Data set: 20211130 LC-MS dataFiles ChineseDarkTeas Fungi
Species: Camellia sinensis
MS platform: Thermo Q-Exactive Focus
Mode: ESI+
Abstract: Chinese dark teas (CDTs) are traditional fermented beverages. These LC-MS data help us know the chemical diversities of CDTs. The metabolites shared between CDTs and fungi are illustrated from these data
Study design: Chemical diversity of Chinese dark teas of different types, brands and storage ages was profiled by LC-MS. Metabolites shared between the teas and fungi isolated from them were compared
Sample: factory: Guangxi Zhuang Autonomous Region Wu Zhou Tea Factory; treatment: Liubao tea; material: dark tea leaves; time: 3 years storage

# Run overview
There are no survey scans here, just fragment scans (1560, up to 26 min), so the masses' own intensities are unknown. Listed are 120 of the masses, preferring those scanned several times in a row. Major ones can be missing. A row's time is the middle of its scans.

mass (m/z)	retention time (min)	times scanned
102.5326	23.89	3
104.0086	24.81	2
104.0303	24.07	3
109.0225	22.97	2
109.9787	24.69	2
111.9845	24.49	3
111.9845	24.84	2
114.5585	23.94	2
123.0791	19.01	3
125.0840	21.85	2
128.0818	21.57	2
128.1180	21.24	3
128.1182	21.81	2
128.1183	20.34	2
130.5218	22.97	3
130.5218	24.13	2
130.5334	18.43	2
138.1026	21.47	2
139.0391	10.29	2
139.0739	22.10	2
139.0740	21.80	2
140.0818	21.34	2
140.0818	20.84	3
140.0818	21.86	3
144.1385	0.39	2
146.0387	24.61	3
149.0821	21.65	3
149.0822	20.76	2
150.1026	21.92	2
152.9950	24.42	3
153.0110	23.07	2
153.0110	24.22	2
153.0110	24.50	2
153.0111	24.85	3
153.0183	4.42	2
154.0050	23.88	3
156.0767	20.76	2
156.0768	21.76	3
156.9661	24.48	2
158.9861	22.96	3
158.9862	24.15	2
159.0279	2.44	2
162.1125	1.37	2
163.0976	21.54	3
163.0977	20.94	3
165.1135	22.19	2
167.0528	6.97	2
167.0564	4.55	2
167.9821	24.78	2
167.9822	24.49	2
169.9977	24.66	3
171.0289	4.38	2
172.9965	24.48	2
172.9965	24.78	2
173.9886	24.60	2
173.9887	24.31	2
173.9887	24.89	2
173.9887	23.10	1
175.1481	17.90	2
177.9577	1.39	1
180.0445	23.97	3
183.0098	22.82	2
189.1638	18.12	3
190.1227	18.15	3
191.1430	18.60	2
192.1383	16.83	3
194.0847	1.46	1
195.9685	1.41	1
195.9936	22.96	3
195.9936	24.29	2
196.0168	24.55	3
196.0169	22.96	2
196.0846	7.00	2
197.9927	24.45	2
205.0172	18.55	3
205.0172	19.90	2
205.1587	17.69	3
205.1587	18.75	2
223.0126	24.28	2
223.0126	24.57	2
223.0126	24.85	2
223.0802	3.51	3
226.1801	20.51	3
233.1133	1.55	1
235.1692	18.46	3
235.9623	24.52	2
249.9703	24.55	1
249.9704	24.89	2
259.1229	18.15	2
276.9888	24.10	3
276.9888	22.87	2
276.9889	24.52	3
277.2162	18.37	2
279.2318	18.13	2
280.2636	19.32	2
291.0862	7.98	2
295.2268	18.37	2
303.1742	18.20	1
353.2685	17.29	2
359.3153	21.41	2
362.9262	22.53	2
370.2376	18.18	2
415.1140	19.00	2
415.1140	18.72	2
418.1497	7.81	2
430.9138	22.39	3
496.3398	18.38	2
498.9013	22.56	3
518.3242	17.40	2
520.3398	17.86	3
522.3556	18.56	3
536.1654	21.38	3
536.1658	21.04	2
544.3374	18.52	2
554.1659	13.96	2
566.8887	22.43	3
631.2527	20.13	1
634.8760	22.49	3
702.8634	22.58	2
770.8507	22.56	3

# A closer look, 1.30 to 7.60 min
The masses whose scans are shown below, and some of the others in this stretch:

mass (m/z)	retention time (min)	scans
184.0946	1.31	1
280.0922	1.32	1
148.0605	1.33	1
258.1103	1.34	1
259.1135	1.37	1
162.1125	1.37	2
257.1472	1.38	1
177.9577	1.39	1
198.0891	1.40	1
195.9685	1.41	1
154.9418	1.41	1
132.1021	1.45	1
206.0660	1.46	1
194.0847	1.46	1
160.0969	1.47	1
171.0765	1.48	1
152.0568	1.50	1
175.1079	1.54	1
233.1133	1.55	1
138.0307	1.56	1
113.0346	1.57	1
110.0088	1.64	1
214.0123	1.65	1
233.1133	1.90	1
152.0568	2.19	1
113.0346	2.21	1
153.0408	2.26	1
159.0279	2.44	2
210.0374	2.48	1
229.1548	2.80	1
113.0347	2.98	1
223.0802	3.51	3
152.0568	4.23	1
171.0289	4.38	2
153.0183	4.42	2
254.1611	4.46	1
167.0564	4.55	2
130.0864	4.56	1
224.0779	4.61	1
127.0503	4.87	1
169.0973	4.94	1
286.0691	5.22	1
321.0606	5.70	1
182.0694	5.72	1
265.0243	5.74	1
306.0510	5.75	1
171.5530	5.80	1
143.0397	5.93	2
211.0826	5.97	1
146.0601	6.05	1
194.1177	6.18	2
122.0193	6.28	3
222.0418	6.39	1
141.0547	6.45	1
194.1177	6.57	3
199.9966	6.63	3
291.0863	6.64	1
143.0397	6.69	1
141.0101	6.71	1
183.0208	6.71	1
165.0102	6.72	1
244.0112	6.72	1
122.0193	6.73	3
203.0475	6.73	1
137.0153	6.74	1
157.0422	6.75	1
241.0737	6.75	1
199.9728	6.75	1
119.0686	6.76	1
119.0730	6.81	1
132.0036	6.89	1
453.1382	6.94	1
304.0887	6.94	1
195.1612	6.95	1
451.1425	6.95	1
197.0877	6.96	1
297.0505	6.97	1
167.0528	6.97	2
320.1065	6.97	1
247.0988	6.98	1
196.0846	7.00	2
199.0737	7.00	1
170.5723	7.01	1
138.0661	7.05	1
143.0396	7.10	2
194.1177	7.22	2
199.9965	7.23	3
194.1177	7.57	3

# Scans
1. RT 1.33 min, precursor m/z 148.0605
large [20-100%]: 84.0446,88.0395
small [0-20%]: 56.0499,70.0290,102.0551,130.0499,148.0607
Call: Ion formula C5H10NO4+; adduct and structure open. Likely class: Carboxylic acids and derivatives.
Fragment ions: 148.0607: C5H10NO4+ (precursor); 130.0499: C5H8NO3+; 102.0551: C4H8NO2+; 88.0395: C3H6NO2+; 84.0446: C4H6NO+; 70.0290: C3H4NO+

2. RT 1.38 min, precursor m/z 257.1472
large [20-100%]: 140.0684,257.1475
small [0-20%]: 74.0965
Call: Ion formula C10H22N2NaO4+; adduct and structure open. Likely class: Carboxylic acids and derivatives.
Fragment ions: 257.1475: C10H22N2NaO4+ (precursor); 140.0684: C5H11NNaO2+; 74.0965: C4H12N+

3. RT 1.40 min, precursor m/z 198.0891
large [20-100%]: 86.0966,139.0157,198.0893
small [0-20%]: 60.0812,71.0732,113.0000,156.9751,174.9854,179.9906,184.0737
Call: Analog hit: Phosphocholine | C[N+](C)(C)CCOP(=O)([O-])O | [M+H]+ | delta +14.0157 | +CH2. That gives C6H16NO4P ([M+H]+). Probably one more CH2 (methylated form or homolog); the site is not known. The formula is firmer than the structure.
Fragment ions: 198.0893: C6H17NO4P+ (precursor); 139.0157: C3H8O4P+; 113.0000: CH6O4P+; 86.0966: C5H12N+; 60.0812: C3H10N+

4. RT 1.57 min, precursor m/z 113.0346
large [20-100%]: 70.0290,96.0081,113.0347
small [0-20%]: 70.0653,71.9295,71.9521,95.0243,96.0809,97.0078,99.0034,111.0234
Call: [M+H]+, C4H4N2O2, O=c1cc[nH]c(=O)[nH]1, Uracil [level 2].
Fragment ions: 113.0347: C4H5N2O2+ (precursor); 96.0081: C4H2NO2+; 95.0243: C4H3N2O+; 70.0290: C3H4NO+

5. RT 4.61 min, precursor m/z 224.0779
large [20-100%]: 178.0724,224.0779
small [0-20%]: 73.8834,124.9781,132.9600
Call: Ion C8H10N5O3+, likely [M+H]+ of C8H9N5O3; structure open.
Structure candidates for C8H9N5O3 [M+H]+, most likely first: 2-[(6-oxo-1,7-dihydropurin-2-yl)amino]propanoic acid, CC(Nc1nc2nc[nH]c2c(=O)[nH]1)C(=O)O (11%); 3-(6-aminopurin-9-yl)-2-hydroxypropanoic acid, Nc1ncnc2c1ncn2CC(O)C(=O)O (7%); O=C(O)C(O)CNc1ncnc2nc[nH]c12 (in silico) (6%); 2-(3,5-dihydropurin-6-ylideneamino)-3-hydroxypropanoic acid, O=C(O)C(CO)N=C1N=CNC2=NC=NC12 (3%); none of these (73%)
Fragment ions: 224.0779: C8H10N5O3+ (precursor); 178.0724: C7H8N5O+

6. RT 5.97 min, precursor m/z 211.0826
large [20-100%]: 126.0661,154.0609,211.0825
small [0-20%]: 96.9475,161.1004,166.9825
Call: [M+H]+ of C8H10N4O3; probably 1,3,7-trimethyluric acid, Cn1c(=O)c2c(nc(O)n2C)n(C)c1=O or a near isomer.
Structure candidates for C8H10N4O3 [M+H]+, most likely first: 1,3,7-trimethyluric acid, Cn1c(=O)c2c(nc(O)n2C)n(C)c1=O (49%); 1,3,9-trimethyluric acid, Cn1c(=O)c2[nH]c(=O)n(C)c2n(C)c1=O (15%); none of these (36%)
Fragment ions: 211.0825: C8H11N4O3+ (precursor); 154.0609: C6H8N3O2+; 126.0661: C5H8N3O+

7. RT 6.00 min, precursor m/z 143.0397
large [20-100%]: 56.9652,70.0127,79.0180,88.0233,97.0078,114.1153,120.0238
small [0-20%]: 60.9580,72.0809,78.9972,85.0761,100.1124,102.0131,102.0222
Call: Formula: undetermined. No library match.

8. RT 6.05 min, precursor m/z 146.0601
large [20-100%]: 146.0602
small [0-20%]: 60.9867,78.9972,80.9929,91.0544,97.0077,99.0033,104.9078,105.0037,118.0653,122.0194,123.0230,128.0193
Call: Best ion formula, uncertain: C9H8NO+. A better scan would help confirm this.

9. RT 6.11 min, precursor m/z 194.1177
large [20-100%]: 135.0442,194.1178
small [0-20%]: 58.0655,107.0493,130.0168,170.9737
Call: Ion C11H16NO2+, likely [M]+ of C11H16NO2; structure open.
Structure candidates for C11H16NO2 [M]+, most likely first: (4-carboxyphenyl)methyl-trimethylazanium, C[N+](C)(C)Cc1ccc(C(=O)O)cc1 (52%); (3-carboxyphenyl)methyl-trimethylazanium, C[N+](C)(C)Cc1cccc(C(=O)O)c1 (6%); none of these (42%)
Fragment ions: 194.1178: C11H16NO2+ (precursor); 135.0442: C8H7O2+; 107.0493: C7H7O+; 58.0655: C3H8N+

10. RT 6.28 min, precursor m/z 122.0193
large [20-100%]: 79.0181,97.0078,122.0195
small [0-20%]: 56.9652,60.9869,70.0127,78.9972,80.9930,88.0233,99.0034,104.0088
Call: Mass differences fit H2O to 104.0088. Formula: undetermined. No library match.

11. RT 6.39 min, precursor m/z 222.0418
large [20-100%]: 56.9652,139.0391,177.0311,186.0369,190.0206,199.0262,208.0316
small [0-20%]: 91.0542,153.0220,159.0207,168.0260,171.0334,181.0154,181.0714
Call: Reads as calcium adduct ion (CaC7H13NO3Na+).

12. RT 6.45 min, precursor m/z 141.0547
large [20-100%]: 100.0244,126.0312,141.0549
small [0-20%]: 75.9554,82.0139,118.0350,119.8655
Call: Ion formula C7H9O3+; adduct and structure open.

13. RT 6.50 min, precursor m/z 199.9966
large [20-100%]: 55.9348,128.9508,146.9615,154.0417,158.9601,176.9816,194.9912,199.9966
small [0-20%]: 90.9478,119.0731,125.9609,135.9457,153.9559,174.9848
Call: Likely inorganic or metal-containing ion.

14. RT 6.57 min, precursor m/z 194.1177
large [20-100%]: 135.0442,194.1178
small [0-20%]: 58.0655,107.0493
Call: Ion C11H16NO2+, likely [M]+ of C11H16NO2; structure open.
Structure candidates for C11H16NO2 [M]+, most likely first: (4-carboxyphenyl)methyl-trimethylazanium, C[N+](C)(C)Cc1ccc(C(=O)O)cc1 (52%); (3-carboxyphenyl)methyl-trimethylazanium, C[N+](C)(C)Cc1cccc(C(=O)O)c1 (6%); none of these (42%)
Fragment ions: 194.1178: C11H16NO2+ (precursor); 135.0442: C8H7O2+; 107.0493: C7H7O+; 58.0655: C3H8N+

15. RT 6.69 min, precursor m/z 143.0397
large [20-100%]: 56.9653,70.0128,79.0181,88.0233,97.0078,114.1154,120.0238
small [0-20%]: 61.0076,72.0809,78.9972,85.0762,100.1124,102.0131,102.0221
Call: Formula: undetermined. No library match.

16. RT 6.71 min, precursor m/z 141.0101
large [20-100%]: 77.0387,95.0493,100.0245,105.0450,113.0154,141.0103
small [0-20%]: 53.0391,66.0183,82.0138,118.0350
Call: Ion C7H6ClO+, likely [M+H]+ of C7H5ClO; structure open.

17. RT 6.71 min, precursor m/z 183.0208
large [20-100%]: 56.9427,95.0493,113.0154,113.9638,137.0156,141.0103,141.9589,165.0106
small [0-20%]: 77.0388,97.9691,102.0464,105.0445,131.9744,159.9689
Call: Ion C9H8ClO2+, likely [M+H]+ of C9H7ClO2; structure open.
Structure candidates for C9H7ClO2 [M+H]+, most likely first: 4-(2-chlorophenyl)oxetan-2-one, O=C1CC(c2ccccc2Cl)O1 (7%); O=C1CC(c2ccc(Cl)cc2)O1 (in silico) (6%); none of these (87%)
Fragment ions: 165.0106: C9H6ClO+; 141.0103: C7H6ClO+; 137.0156: C8H6Cl+; 113.0154: C6H6Cl+; 102.0464: C8H6+•; 95.0493: C6H7O+; 77.0388: C6H5+

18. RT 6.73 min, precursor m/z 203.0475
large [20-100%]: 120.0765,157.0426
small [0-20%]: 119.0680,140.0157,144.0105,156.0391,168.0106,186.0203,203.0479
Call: Reads as iron adduct ion (FeC6H15N2O2+).

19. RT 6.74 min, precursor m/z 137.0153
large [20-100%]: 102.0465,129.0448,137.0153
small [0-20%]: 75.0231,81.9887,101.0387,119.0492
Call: Best ion formula, uncertain: C8H6Cl+.
Fragment ions: 137.0153: C8H6Cl+ (precursor); 102.0465: C8H6+•; 101.0387: C8H5+

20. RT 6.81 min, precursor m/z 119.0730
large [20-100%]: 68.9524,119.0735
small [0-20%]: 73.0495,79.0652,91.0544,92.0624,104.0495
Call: Mass differences fit HCN to 92.0624. Fragments with one fitting formula: 104.0495 C7H6N+, 91.0544 C7H7+. Commonly read as 91.0544 (benzyl or tropylium), though other structures fit. Formula: undetermined. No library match.

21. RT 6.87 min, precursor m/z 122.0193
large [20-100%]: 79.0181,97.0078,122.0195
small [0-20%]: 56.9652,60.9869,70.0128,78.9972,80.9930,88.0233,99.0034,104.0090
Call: Mass differences fit H2O to 104.0090. Formula: undetermined. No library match.

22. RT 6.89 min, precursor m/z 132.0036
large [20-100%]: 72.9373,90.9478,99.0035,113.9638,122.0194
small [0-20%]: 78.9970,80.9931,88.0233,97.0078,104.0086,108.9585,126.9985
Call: Likely inorganic or metal-containing ion.

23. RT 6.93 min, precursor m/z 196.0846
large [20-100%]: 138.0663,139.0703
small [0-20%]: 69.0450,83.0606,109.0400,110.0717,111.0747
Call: Fragments with one fitting formula: 138.0663 C6H8N3O+, 110.0717 C5H8N3+, 83.0606 C4H7N2+, 69.0450 C3H5N2+. Formula: undetermined. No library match.

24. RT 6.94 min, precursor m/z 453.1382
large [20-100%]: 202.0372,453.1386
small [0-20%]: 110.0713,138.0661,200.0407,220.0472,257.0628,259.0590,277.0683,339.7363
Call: Fragments with one fitting formula: 138.0661 C6H8N3O+, 110.0713 C5H8N3+. Commonly read as 110.0713 (histidine immonium), though other structures fit. Formula: undetermined. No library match.

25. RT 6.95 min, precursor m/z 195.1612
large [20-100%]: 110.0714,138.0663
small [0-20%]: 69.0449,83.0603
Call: Fragments with one fitting formula: 110.0714 C5H8N3+, 83.0603 C4H7N2+, 69.0449 C3H5N2+. Commonly read as 110.0714 (histidine immonium), though other structures fit. Formula: undetermined. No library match.

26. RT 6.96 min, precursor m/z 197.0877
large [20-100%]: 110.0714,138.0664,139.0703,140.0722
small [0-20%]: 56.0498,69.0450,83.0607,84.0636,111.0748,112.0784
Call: Fragments with one fitting formula: 83.0607 C4H7N2+, 69.0450 C3H5N2+. Formula: undetermined. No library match.

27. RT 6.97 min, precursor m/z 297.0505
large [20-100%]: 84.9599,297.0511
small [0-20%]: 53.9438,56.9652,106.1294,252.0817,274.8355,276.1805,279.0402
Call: Likely inorganic or metal-containing ion.

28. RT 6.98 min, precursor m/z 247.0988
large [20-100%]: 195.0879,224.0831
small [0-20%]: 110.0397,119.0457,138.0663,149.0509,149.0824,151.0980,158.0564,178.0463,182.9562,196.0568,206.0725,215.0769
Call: Fragments with one fitting formula: 151.0980 C7H11N4+. Formula: undetermined. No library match.

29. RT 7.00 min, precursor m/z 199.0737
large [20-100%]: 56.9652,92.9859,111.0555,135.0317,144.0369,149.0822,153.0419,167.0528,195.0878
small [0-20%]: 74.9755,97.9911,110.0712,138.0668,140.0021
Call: Fragments with one fitting formula: 149.0822 C7H9N4+, 138.0668 C6H8N3O+, 110.0712 C5H8N3+. Formula: undetermined. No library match.

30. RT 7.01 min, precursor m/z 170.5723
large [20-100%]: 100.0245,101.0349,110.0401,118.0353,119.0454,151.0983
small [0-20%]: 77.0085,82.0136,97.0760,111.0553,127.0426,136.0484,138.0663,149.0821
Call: Formula: undetermined. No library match.

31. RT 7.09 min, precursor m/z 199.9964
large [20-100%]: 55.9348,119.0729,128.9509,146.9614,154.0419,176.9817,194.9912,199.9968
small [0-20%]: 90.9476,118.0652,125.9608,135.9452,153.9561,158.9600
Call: Likely inorganic or metal-containing ion.

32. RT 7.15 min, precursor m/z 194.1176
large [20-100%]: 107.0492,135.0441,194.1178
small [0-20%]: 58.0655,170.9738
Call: Ion C11H16NO2+, likely [M]+ of C11H16NO2; structure open.
Structure candidates for C11H16NO2 [M]+, most likely first: (4-carboxyphenyl)methyl-trimethylazanium, C[N+](C)(C)Cc1ccc(C(=O)O)cc1 (52%); (3-carboxyphenyl)methyl-trimethylazanium, C[N+](C)(C)Cc1cccc(C(=O)O)c1 (6%); none of these (42%)
Fragment ions: 194.1178: C11H16NO2+ (precursor); 135.0441: C8H7O2+; 107.0492: C7H7O+; 58.0655: C3H8N+

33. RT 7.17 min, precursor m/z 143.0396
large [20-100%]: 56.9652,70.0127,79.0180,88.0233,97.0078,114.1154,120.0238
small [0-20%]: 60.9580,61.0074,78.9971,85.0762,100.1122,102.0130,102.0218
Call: Formula: undetermined. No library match.

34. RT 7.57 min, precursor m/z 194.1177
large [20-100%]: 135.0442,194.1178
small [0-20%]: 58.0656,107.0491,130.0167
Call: Ion C11H16NO2+, likely [M]+ of C11H16NO2; structure open.
Structure candidates for C11H16NO2 [M]+, most likely first: (4-carboxyphenyl)methyl-trimethylazanium, C[N+](C)(C)Cc1ccc(C(=O)O)cc1 (52%); (3-carboxyphenyl)methyl-trimethylazanium, C[N+](C)(C)Cc1cccc(C(=O)O)c1 (6%); none of these (42%)
Fragment ions: 194.1178: C11H16NO2+ (precursor); 135.0442: C8H7O2+; 107.0491: C7H7O+; 58.0656: C3H8N+

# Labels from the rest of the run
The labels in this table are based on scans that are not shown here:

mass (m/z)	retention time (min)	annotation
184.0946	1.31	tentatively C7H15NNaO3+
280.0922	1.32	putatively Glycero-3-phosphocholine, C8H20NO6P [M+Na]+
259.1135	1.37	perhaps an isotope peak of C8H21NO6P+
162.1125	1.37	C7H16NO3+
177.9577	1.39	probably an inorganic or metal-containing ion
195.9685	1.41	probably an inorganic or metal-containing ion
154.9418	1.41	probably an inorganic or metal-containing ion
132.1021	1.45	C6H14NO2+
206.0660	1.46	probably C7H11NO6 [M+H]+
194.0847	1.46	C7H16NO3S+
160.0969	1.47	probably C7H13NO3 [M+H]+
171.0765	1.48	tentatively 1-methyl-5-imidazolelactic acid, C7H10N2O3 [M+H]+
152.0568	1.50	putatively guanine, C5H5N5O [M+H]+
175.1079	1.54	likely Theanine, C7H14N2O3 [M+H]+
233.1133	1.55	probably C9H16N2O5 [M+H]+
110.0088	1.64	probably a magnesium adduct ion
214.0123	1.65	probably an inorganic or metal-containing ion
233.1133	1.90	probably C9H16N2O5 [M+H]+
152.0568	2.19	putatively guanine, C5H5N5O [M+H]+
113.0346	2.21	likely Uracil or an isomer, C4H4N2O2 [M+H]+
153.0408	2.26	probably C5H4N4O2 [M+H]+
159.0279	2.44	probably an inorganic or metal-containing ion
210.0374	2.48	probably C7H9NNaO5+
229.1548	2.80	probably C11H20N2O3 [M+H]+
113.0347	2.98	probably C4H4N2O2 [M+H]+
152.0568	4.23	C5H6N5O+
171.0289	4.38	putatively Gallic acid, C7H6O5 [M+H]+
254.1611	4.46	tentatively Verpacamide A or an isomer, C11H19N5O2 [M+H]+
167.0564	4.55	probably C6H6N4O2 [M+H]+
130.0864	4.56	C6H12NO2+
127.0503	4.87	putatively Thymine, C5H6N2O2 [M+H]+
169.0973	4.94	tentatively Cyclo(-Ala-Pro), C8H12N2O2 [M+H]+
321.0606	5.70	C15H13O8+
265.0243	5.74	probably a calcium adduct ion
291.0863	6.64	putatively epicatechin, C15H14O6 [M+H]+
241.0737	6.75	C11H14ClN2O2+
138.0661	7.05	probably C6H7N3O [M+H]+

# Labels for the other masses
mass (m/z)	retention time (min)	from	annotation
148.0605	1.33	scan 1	C5H10NO4+
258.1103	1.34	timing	probably [M+H]+ of the molecule that gives 280.0922 (putatively Glycero-3-phosphocholine)
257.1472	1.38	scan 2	C10H22N2NaO4+
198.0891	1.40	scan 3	probably C6H16NO4P [M+H]+
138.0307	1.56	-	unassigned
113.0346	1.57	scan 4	putatively Uracil, C4H4N2O2 [M+H]+
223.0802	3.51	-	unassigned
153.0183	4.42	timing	probably [M+H-H2O]+ of the molecule that gives 171.0289 (putatively Gallic acid)
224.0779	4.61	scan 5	probably C8H9N5O3 [M+H]+
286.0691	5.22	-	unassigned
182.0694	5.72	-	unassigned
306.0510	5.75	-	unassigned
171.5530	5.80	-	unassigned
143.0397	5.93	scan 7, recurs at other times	unassigned (perhaps background, or a peak's tail)
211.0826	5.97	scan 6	likely 1,3,7-trimethyluric acid or an isomer, C8H10N4O3 [M+H]+
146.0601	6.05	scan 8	tentatively C9H8NO+
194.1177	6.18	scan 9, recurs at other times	probably C11H16NO2 [M]+ (perhaps background, or a peak's tail)
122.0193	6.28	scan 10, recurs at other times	unassigned (perhaps background, or a peak's tail)
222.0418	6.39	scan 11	probably a calcium adduct ion
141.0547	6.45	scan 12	probably C7H9O3+
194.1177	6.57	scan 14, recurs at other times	probably C11H16NO2 [M]+ (perhaps background, or a peak's tail)
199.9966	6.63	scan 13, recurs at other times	probably an inorganic or metal-containing ion (perhaps background, or a peak's tail)
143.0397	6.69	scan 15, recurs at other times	unassigned (perhaps background, or a peak's tail)
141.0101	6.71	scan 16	probably C7H5ClO [M+H]+
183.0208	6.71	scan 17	probably C9H7ClO2 [M+H]+
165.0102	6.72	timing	probably [M+H-H2O]+ of the molecule that gives 183.0208 (C9H7ClO2)
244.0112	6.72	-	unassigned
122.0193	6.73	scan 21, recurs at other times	unassigned (perhaps background, or a peak's tail)
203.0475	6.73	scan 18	probably an iron adduct ion
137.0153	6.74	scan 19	tentatively C8H6Cl+
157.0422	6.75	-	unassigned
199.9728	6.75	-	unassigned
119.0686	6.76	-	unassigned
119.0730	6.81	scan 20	unassigned
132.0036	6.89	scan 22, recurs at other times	probably an inorganic or metal-containing ion (perhaps background, or a peak's tail)
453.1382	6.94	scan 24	unassigned
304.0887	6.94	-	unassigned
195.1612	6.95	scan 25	unassigned
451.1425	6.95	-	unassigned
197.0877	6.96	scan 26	unassigned
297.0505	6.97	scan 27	probably an inorganic or metal-containing ion
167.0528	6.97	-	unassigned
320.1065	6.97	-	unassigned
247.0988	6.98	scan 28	unassigned
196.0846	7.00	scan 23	unassigned
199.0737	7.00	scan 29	unassigned
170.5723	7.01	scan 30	unassigned
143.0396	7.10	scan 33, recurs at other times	unassigned (perhaps background, or a peak's tail)
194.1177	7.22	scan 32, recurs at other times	probably C11H16NO2 [M]+ (perhaps background, or a peak's tail)
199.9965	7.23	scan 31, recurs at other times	probably an inorganic or metal-containing ion (perhaps background, or a peak's tail)
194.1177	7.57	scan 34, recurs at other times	probably C11H16NO2 [M]+ (perhaps background, or a peak's tail)

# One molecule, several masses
- At 1.32 min, 2 masses probably come from one molecule, putatively Glycero-3-phosphocholine (C8H20NO6P): 280.0922 [M+Na]+ and 258.1103 [M+H]+.
- At 4.38 min, 2 masses probably come from one molecule, putatively Gallic acid (C7H6O5): 171.0289 [M+H]+ and 153.0183 [M+H-H2O]+.
- At 6.71 min, 2 masses probably come from one molecule, C9H7ClO2: 183.0208 [M+H]+ and 165.0102 [M+H-H2O]+.